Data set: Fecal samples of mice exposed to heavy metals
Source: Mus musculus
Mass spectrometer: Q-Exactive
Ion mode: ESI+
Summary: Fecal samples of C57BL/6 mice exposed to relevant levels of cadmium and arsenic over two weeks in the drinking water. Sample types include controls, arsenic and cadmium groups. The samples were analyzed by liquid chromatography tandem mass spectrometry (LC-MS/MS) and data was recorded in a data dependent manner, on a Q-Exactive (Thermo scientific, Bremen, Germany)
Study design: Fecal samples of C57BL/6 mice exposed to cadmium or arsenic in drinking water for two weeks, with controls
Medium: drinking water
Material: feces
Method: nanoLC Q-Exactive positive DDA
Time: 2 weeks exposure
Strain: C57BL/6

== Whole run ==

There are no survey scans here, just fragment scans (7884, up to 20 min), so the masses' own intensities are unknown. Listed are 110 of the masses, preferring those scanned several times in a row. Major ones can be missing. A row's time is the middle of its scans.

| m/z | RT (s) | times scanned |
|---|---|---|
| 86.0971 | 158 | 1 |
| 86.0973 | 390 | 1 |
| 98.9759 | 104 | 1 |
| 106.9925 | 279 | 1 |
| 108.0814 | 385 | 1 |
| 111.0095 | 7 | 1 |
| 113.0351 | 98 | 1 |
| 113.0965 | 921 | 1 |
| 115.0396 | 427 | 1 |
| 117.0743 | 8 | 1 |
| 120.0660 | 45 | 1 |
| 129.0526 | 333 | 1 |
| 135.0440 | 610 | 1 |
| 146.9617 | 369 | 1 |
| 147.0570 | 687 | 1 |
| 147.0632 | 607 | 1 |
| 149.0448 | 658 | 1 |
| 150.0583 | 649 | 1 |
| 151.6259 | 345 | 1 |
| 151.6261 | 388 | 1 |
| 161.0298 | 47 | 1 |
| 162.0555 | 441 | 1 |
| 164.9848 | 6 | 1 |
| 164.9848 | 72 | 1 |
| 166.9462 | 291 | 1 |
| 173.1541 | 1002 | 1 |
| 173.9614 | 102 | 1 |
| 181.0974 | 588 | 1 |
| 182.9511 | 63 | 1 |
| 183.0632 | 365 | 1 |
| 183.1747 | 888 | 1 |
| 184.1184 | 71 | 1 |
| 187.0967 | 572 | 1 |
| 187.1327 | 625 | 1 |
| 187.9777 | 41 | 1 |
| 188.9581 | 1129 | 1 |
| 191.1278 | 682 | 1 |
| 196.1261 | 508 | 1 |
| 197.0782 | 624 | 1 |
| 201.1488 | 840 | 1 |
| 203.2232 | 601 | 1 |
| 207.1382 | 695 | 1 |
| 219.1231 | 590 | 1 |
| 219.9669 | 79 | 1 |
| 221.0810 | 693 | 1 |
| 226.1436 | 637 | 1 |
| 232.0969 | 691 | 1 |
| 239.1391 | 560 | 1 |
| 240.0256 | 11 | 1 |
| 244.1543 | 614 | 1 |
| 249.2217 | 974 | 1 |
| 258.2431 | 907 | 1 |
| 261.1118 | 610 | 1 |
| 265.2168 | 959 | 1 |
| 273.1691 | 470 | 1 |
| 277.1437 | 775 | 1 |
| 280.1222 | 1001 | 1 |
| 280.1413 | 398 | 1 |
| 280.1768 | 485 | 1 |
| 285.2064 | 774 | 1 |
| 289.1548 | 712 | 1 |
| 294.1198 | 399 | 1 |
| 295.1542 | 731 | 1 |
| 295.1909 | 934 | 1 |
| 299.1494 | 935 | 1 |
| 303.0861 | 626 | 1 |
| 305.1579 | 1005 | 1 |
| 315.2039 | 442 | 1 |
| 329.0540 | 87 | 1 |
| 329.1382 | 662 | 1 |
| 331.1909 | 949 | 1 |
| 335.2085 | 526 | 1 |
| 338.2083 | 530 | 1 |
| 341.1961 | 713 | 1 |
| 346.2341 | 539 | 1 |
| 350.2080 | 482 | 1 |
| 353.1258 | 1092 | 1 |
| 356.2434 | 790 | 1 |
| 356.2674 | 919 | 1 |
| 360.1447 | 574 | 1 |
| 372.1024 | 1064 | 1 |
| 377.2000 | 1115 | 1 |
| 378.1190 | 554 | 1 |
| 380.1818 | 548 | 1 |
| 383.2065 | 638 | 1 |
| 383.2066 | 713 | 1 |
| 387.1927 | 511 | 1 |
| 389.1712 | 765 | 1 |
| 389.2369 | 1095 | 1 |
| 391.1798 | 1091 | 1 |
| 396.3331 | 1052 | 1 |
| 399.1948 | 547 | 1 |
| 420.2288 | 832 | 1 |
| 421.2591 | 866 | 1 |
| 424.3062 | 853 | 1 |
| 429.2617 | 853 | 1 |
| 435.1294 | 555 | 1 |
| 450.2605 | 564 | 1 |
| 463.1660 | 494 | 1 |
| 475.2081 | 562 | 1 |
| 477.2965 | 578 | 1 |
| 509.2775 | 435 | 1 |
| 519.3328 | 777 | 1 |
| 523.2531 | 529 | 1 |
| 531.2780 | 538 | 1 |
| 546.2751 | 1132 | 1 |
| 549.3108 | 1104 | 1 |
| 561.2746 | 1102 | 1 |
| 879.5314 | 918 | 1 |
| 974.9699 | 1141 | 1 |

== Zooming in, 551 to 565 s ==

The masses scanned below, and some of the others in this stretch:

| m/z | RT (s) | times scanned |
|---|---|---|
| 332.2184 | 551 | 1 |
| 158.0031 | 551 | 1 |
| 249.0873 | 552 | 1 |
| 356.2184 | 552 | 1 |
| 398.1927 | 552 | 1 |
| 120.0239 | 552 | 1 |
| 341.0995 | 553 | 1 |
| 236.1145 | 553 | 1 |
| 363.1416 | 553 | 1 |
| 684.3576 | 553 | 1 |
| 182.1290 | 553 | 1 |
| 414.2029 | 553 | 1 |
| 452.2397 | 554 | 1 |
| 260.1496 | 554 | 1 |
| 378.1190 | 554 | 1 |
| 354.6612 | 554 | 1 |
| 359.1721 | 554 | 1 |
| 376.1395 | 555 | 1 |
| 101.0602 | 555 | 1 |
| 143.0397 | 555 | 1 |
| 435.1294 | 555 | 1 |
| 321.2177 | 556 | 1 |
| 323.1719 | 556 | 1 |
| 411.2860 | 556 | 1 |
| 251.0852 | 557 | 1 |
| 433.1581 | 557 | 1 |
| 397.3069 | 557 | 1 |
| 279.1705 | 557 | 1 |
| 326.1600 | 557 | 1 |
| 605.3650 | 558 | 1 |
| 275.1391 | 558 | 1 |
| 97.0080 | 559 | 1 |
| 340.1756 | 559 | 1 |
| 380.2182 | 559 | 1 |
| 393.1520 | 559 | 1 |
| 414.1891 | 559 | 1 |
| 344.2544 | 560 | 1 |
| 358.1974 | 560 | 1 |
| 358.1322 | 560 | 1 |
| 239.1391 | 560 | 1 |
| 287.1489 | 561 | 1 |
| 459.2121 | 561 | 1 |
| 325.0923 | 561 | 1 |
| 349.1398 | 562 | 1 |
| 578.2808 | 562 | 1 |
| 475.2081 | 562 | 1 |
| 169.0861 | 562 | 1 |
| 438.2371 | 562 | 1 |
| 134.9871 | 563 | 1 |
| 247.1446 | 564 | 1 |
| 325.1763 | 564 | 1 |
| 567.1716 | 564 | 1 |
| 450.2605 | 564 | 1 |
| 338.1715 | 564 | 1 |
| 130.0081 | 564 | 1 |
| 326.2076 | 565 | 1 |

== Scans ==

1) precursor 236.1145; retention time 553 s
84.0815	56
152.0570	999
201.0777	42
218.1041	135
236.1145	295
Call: C10H14N5O2+; most likely C10H13N5O2 as [M+H]+. No structure assigned.
Annotated peaks:
m/z 84.0815 C5H10N+
m/z 152.0570 C5H6N5O+ loss of C5H8O
m/z 201.0777 C10H9N4O+ loss of H2O + NH3
m/z 218.1041 C10H12N5O+ loss of H2O
m/z 236.1145 C10H14N5O2+ precursor

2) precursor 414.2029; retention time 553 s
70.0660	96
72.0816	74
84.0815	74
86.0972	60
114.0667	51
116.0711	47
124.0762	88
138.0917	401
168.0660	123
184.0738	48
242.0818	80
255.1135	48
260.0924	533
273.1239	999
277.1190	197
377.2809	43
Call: Fragments with one fitting formula: 114.0667 C4H8N3O+, 86.0972 C5H12N+, 84.0815 C5H10N+, 72.0816 C4H10N+, 70.0660 C4H8N+. Tentative formulas, best first: C22H28N3O5+ 0.49. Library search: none.

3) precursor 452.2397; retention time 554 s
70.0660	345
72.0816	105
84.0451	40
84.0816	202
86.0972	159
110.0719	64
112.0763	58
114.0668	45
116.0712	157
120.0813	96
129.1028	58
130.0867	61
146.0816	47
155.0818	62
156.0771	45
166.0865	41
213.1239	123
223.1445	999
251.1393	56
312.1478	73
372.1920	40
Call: Fragments with one fitting formula: 120.0813 C8H10N+, 116.0712 C5H10NO2+, 112.0763 C6H10NO+, 86.0972 C5H12N+, 84.0816 C5H10N+, 72.0816 C4H10N+, 70.0660 C4H8N+. Tentative formulas, best first: C22H34N3O7+ 0.27. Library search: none.

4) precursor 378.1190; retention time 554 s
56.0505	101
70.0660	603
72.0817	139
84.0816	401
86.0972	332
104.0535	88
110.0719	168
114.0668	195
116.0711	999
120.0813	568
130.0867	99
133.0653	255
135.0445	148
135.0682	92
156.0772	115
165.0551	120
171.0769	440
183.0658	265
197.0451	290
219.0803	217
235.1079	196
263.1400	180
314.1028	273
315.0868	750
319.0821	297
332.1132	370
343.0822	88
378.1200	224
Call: Losses from the precursor: CH2O2 to 332.1132, CH2O2 + H2O to 314.1028. Fragments with one fitting formula: 171.0769 C7H11N2O3+, 156.0772 C6H10N3O2+, 120.0813 C8H10N+, 116.0711 C5H10NO2+, 86.0972 C5H12N+, 84.0816 C5H10N+, 72.0817 C4H10N+, 70.0660 C4H8N+, 56.0505 C3H6N+. No confident formula. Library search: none.

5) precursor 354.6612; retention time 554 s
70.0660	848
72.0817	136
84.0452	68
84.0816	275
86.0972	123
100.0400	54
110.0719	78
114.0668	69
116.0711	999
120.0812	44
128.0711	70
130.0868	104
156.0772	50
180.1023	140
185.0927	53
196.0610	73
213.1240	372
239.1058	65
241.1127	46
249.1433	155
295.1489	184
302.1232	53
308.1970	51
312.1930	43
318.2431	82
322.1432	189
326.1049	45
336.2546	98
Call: Fragments with one fitting formula: 116.0711 C5H10NO2+, 114.0668 C4H8N3O+, 100.0400 C4H6NO2+, 86.0972 C5H12N+, 84.0816 C5H10N+, 84.0452 C4H6NO+, 72.0817 C4H10N+, 70.0660 C4H8N+. No confident formula. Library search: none.

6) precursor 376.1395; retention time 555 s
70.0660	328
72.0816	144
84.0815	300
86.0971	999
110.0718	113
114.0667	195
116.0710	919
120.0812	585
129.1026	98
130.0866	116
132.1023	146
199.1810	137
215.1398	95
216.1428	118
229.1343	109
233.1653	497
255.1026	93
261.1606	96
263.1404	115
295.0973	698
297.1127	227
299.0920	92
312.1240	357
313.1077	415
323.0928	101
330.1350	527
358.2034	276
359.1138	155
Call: Best ion formula, uncertain: C19H22NO7+.
Annotated peaks:
m/z 70.0660 C4H8N+
m/z 72.0816 C4H10N+
m/z 84.0815 C5H10N+
m/z 86.0971 C5H12N+
m/z 116.0710 C5H10NO2+
m/z 120.0812 C8H10N+
m/z 130.0866 C6H12NO2+
m/z 132.1023 C6H14NO2+
m/z 255.1026 C16H15O3+
m/z 295.0973 C18H15O4+
m/z 297.1127 C18H17O4+ loss of CH5NO3
m/z 299.0920 C17H15O5+ loss of C2H7NO2
m/z 312.1240 C18H18NO4+ loss of CH2O2 + H2O
m/z 313.1077 C18H17O5+ loss of CH5NO2
m/z 323.0928 C19H15O5+ loss of 2 H2O + NH3
m/z 330.1350 C18H20NO5+ loss of CH2O2
m/z 359.1138 C19H19O7+ loss of NH3

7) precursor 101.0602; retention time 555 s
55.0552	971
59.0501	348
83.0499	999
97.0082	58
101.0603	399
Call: C5H9O2+; most likely C5H8O2 as [M+H]+. No structure assigned.
Annotated peaks:
m/z 55.0552 C4H7+ loss of CH2O2
m/z 59.0501 C3H7O+ loss of C2H2O
m/z 83.0499 C5H7O+ loss of H2O
m/z 101.0603 C5H9O2+ precursor
Candidates for C5H8O2 [M+H]+, with the chance of each:
5-valerolactone, O=C1CCCCO1, p=47%
pent-2-enoic acid, CCC=CC(=O)O, p=9%
4-ethyloxetan-2-one, CCC1CC(=O)O1, p=5%
none of these, p=39%

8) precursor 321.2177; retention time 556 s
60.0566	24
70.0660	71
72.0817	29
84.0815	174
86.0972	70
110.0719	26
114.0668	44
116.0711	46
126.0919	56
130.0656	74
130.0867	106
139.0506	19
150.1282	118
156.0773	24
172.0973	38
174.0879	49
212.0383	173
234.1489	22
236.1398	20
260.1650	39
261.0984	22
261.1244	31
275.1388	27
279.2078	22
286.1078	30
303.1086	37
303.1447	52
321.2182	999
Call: Losses from the precursor: C2H2O to 279.2078. Fragments with one fitting formula: 150.1282 C10H16N+, 139.0506 C6H7N2O2+, 130.0656 C9H8N+, 116.0711 C5H10NO2+, 114.0668 C4H8N3O+, 86.0972 C5H12N+, 84.0815 C5H10N+, 72.0817 C4H10N+, 70.0660 C4H8N+. No confident formula. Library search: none.

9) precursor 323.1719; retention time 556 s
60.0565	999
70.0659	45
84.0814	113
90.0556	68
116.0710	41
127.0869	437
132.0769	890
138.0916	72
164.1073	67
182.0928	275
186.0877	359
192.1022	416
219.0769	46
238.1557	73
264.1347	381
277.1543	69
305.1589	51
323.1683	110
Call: Tentative formulas, best first: C15H23N4O4+ 0.78. Top candidate: [M+H]+ of C15H22N4O4. Assuming C15H23N4O4+: assigned ions: 264.1347 C13H18N3O3+, 238.1557 C12H20N3O2+, 219.0769 C11H11N2O3+, 192.1022 C11H14NO2+, 186.0877 C7H12N3O3+, 182.0928 C8H12N3O2+, 164.1073 C10H14NO+, 138.0916 C8H12NO+, 132.0769 C4H10N3O2+, 127.0869 C6H11N2O+, 116.0710 C5H10NO2+, 90.0556 C3H8NO2+, 84.0814 C5H10N+, 70.0659 C4H8N+. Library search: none.

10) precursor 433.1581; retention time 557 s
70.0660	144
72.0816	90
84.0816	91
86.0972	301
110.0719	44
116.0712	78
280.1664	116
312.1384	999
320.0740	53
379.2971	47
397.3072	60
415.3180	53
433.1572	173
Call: Fragments with one fitting formula: 116.0712 C5H10NO2+, 86.0972 C5H12N+, 84.0816 C5H10N+, 72.0816 C4H10N+, 70.0660 C4H8N+. No confident formula. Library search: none.

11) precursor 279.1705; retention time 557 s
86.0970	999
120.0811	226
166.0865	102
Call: The ion is C15H23N2O3+.
Annotated peaks:
m/z 86.0970 C5H12N+
m/z 120.0811 C8H10N+
m/z 166.0865 C9H12NO2+

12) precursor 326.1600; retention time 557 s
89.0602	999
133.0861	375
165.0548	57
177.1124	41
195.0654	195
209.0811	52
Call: Best ion formula, uncertain: C16H24NO6+. This scan alone may not settle the call.
Annotated peaks:
m/z 89.0602 C4H9O2+
m/z 133.0861 C6H13O3+
m/z 165.0548 C9H9O3+
m/z 177.1124 C8H17O4+
m/z 195.0654 C10H11O4+
m/z 209.0811 C11H13O4+

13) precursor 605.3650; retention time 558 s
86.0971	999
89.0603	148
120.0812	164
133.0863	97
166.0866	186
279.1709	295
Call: Fragments with one fitting formula: 120.0812 C8H10N+, 89.0603 C4H9O2+, 86.0971 C5H12N+. Tentative formulas, best first: C29H53N2O11+ 0.22. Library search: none.

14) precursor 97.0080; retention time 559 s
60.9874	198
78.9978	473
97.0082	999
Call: Losses from the precursor: H2O to 78.9978, 2 H2O to 60.9874. No confident formula. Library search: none.

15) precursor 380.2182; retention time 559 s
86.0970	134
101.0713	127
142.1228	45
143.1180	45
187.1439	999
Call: C19H30N3O5+; most likely C19H29N3O5 as [M+H]+. No structure assigned.

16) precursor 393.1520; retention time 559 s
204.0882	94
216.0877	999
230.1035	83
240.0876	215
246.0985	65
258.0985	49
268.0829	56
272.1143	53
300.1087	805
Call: Tentatively COC(=O)NC(C(=O)OC)C(O)Cc1c(C)nc2n(C)c3nc[nH]c3c(=O)n12 (C16H20N6O6, [M+H]+).
Annotated peaks:
m/z 216.0877 C9H14NO5+
m/z 240.0876 C11H14NO5+
m/z 300.1087 C11H16N4O6+•
Candidates for C16H20N6O6 [M+H]+, with the chance of each:
COC(=O)NC(C(=O)OC)C(O)Cc1c(C)nc2n(C)c3nc[nH]c3c(=O)n12, p=67%
COC(=O)NC(CC(O)c1c(C)nc2n(C)c3nc[nH]c3c(=O)n12)C(=O)OC (in silico), p=3%
none of these, p=30%

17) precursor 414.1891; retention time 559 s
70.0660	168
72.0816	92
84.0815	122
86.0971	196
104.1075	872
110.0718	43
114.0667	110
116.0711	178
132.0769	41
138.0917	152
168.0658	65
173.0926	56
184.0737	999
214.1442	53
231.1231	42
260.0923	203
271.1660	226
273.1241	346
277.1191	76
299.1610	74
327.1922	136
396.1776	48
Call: A weak lead: LPC 8:1;O2, C16H32NO9P, [M+H]+.
Annotated peaks:
m/z 70.0660 C4H8N+
m/z 72.0816 C4H10N+
m/z 84.0815 C5H10N+
m/z 86.0971 C5H12N+
m/z 104.1075 C5H14NO+
m/z 116.0711 C5H10NO2+
m/z 138.0917 C8H12NO+
m/z 168.0658 C8H10NO3+
m/z 184.0737 C5H15NO4P+
m/z 214.1442 C11H20NO3+
m/z 231.1231 C11H19O5+

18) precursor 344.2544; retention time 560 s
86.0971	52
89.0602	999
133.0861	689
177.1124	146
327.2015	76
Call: C17H34N3O4+; most likely C17H33N3O4 as [M+H]+. No structure assigned. This scan alone may not settle the call.
Annotated peaks:
m/z 86.0971 C5H12N+

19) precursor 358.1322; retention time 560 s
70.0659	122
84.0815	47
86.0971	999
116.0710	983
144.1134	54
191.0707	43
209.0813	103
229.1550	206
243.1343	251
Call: Fragments with one fitting formula: 144.1134 C6H14N3O+, 116.0710 C5H10NO2+, 86.0971 C5H12N+, 70.0659 C4H8N+. No confident formula. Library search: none.

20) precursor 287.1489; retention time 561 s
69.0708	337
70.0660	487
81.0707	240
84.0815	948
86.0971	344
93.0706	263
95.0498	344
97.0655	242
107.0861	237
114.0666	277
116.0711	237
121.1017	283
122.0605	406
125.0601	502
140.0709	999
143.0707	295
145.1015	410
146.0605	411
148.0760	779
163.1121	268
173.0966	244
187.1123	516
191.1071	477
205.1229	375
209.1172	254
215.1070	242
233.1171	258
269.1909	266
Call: Losses from the precursor: 3 H2O to 233.1171, C6H12O6 to 107.0861. Fragments with one fitting formula: 121.1017 C9H13+, 116.0711 C5H10NO2+, 114.0666 C4H8N3O+, 107.0861 C8H11+, 97.0655 C6H9O+, 95.0498 C6H7O+, 93.0706 C7H9+, 86.0971 C5H12N+, 84.0815 C5H10N+, 81.0707 C6H9+, 70.0660 C4H8N+, 69.0708 C5H9+. No confident formula. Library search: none.

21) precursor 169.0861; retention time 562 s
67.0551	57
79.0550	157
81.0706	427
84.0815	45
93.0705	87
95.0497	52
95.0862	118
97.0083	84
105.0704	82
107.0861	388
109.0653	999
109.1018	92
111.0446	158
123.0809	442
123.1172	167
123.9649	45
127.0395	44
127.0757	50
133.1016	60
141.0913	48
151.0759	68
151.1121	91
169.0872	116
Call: The ion is C9H13O3+. Possibly formed in the source.
Annotated peaks:
m/z 67.0551 C5H7+
m/z 79.0550 C6H7+ loss of C3H6O3
m/z 81.0706 C6H9+ loss of C3H4O3
m/z 93.0705 C7H9+ loss of C2H4O3
m/z 95.0497 C6H7O+ loss of C3H6O2
m/z 95.0862 C7H11+ loss of C2H2O3
m/z 105.0704 C8H9+ loss of CH2O2 + H2O
m/z 107.0861 C8H11+ loss of CH2O3
m/z 109.0653 C7H9O+ loss of C2H4O2
m/z 111.0446 C6H7O2+ loss of C3H6O
m/z 123.0809 C8H11O+ loss of CH2O2
m/z 127.0395 C6H7O3+ loss of C3H6
m/z 127.0757 C7H11O2+ loss of C2H2O
m/z 141.0913 C8H13O2+ loss of CO
m/z 151.0759 C9H11O2+ loss of H2O
m/z 169.0872 C9H13O3+ precursor

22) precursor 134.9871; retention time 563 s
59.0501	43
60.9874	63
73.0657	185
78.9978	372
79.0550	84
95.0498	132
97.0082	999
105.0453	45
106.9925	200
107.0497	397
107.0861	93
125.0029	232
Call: Losses from the precursor: CO to 106.9925. No confident formula. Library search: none.

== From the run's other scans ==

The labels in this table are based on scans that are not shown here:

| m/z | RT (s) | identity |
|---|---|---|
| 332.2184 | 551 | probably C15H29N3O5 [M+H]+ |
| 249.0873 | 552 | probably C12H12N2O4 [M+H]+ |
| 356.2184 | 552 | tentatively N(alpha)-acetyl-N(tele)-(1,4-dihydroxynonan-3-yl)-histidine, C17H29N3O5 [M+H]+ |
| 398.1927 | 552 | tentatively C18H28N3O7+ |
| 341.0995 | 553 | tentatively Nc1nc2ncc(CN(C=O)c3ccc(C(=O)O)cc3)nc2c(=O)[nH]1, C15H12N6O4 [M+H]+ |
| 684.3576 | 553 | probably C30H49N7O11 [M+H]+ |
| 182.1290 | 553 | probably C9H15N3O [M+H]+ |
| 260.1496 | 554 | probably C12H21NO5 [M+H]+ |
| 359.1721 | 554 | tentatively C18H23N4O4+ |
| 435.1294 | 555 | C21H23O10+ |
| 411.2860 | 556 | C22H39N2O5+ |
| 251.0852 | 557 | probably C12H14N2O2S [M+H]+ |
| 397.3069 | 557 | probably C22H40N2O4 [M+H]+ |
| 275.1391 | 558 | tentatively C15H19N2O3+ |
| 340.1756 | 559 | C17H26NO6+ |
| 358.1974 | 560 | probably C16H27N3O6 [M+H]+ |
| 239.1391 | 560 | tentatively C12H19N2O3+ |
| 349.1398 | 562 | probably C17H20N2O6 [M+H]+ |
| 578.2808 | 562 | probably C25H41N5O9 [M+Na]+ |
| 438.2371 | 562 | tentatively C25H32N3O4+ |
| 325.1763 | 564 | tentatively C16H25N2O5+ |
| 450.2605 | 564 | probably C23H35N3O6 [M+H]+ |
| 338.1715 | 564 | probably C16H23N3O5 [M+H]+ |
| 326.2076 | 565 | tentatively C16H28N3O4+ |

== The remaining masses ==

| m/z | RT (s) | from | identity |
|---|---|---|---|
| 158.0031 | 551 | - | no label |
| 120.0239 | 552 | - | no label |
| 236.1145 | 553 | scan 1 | probably C10H13N5O2 [M+H]+ |
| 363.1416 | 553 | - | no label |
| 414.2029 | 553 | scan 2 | no label |
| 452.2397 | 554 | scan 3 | no label |
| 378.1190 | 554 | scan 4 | no label |
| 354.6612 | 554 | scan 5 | no label |
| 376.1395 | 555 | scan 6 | tentatively C19H22NO7+ |
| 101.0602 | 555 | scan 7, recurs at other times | probably C5H8O2 [M+H]+ (perhaps background, or a peak's tail) |
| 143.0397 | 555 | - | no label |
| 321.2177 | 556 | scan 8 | no label |
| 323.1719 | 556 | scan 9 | no label |
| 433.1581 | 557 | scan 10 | no label |
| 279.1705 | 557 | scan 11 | C15H23N2O3+ |
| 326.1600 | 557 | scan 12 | tentatively C16H24NO6+ |
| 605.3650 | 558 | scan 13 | no label |
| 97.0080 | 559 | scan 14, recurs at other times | no label (perhaps background, or a peak's tail) |
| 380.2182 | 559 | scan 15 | probably C19H29N3O5 [M+H]+ |
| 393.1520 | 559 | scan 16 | tentatively COC(=O)NC(C(=O)OC)C(O)Cc1c(C)nc2n(C)c3nc[nH]c3c(=O)n12, C16H20N6O6 [M+H]+ |
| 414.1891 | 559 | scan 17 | tentatively LPC 8:1;O2, C16H32NO9P [M+H]+ |
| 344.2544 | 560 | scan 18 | probably C17H33N3O4 [M+H]+ |
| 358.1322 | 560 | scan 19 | no label |
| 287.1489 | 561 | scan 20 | no label |
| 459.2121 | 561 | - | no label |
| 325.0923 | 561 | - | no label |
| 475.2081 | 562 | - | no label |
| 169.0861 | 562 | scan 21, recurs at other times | C9H13O3+ (perhaps background, or a peak's tail) |
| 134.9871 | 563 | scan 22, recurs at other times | no label (perhaps background, or a peak's tail) |
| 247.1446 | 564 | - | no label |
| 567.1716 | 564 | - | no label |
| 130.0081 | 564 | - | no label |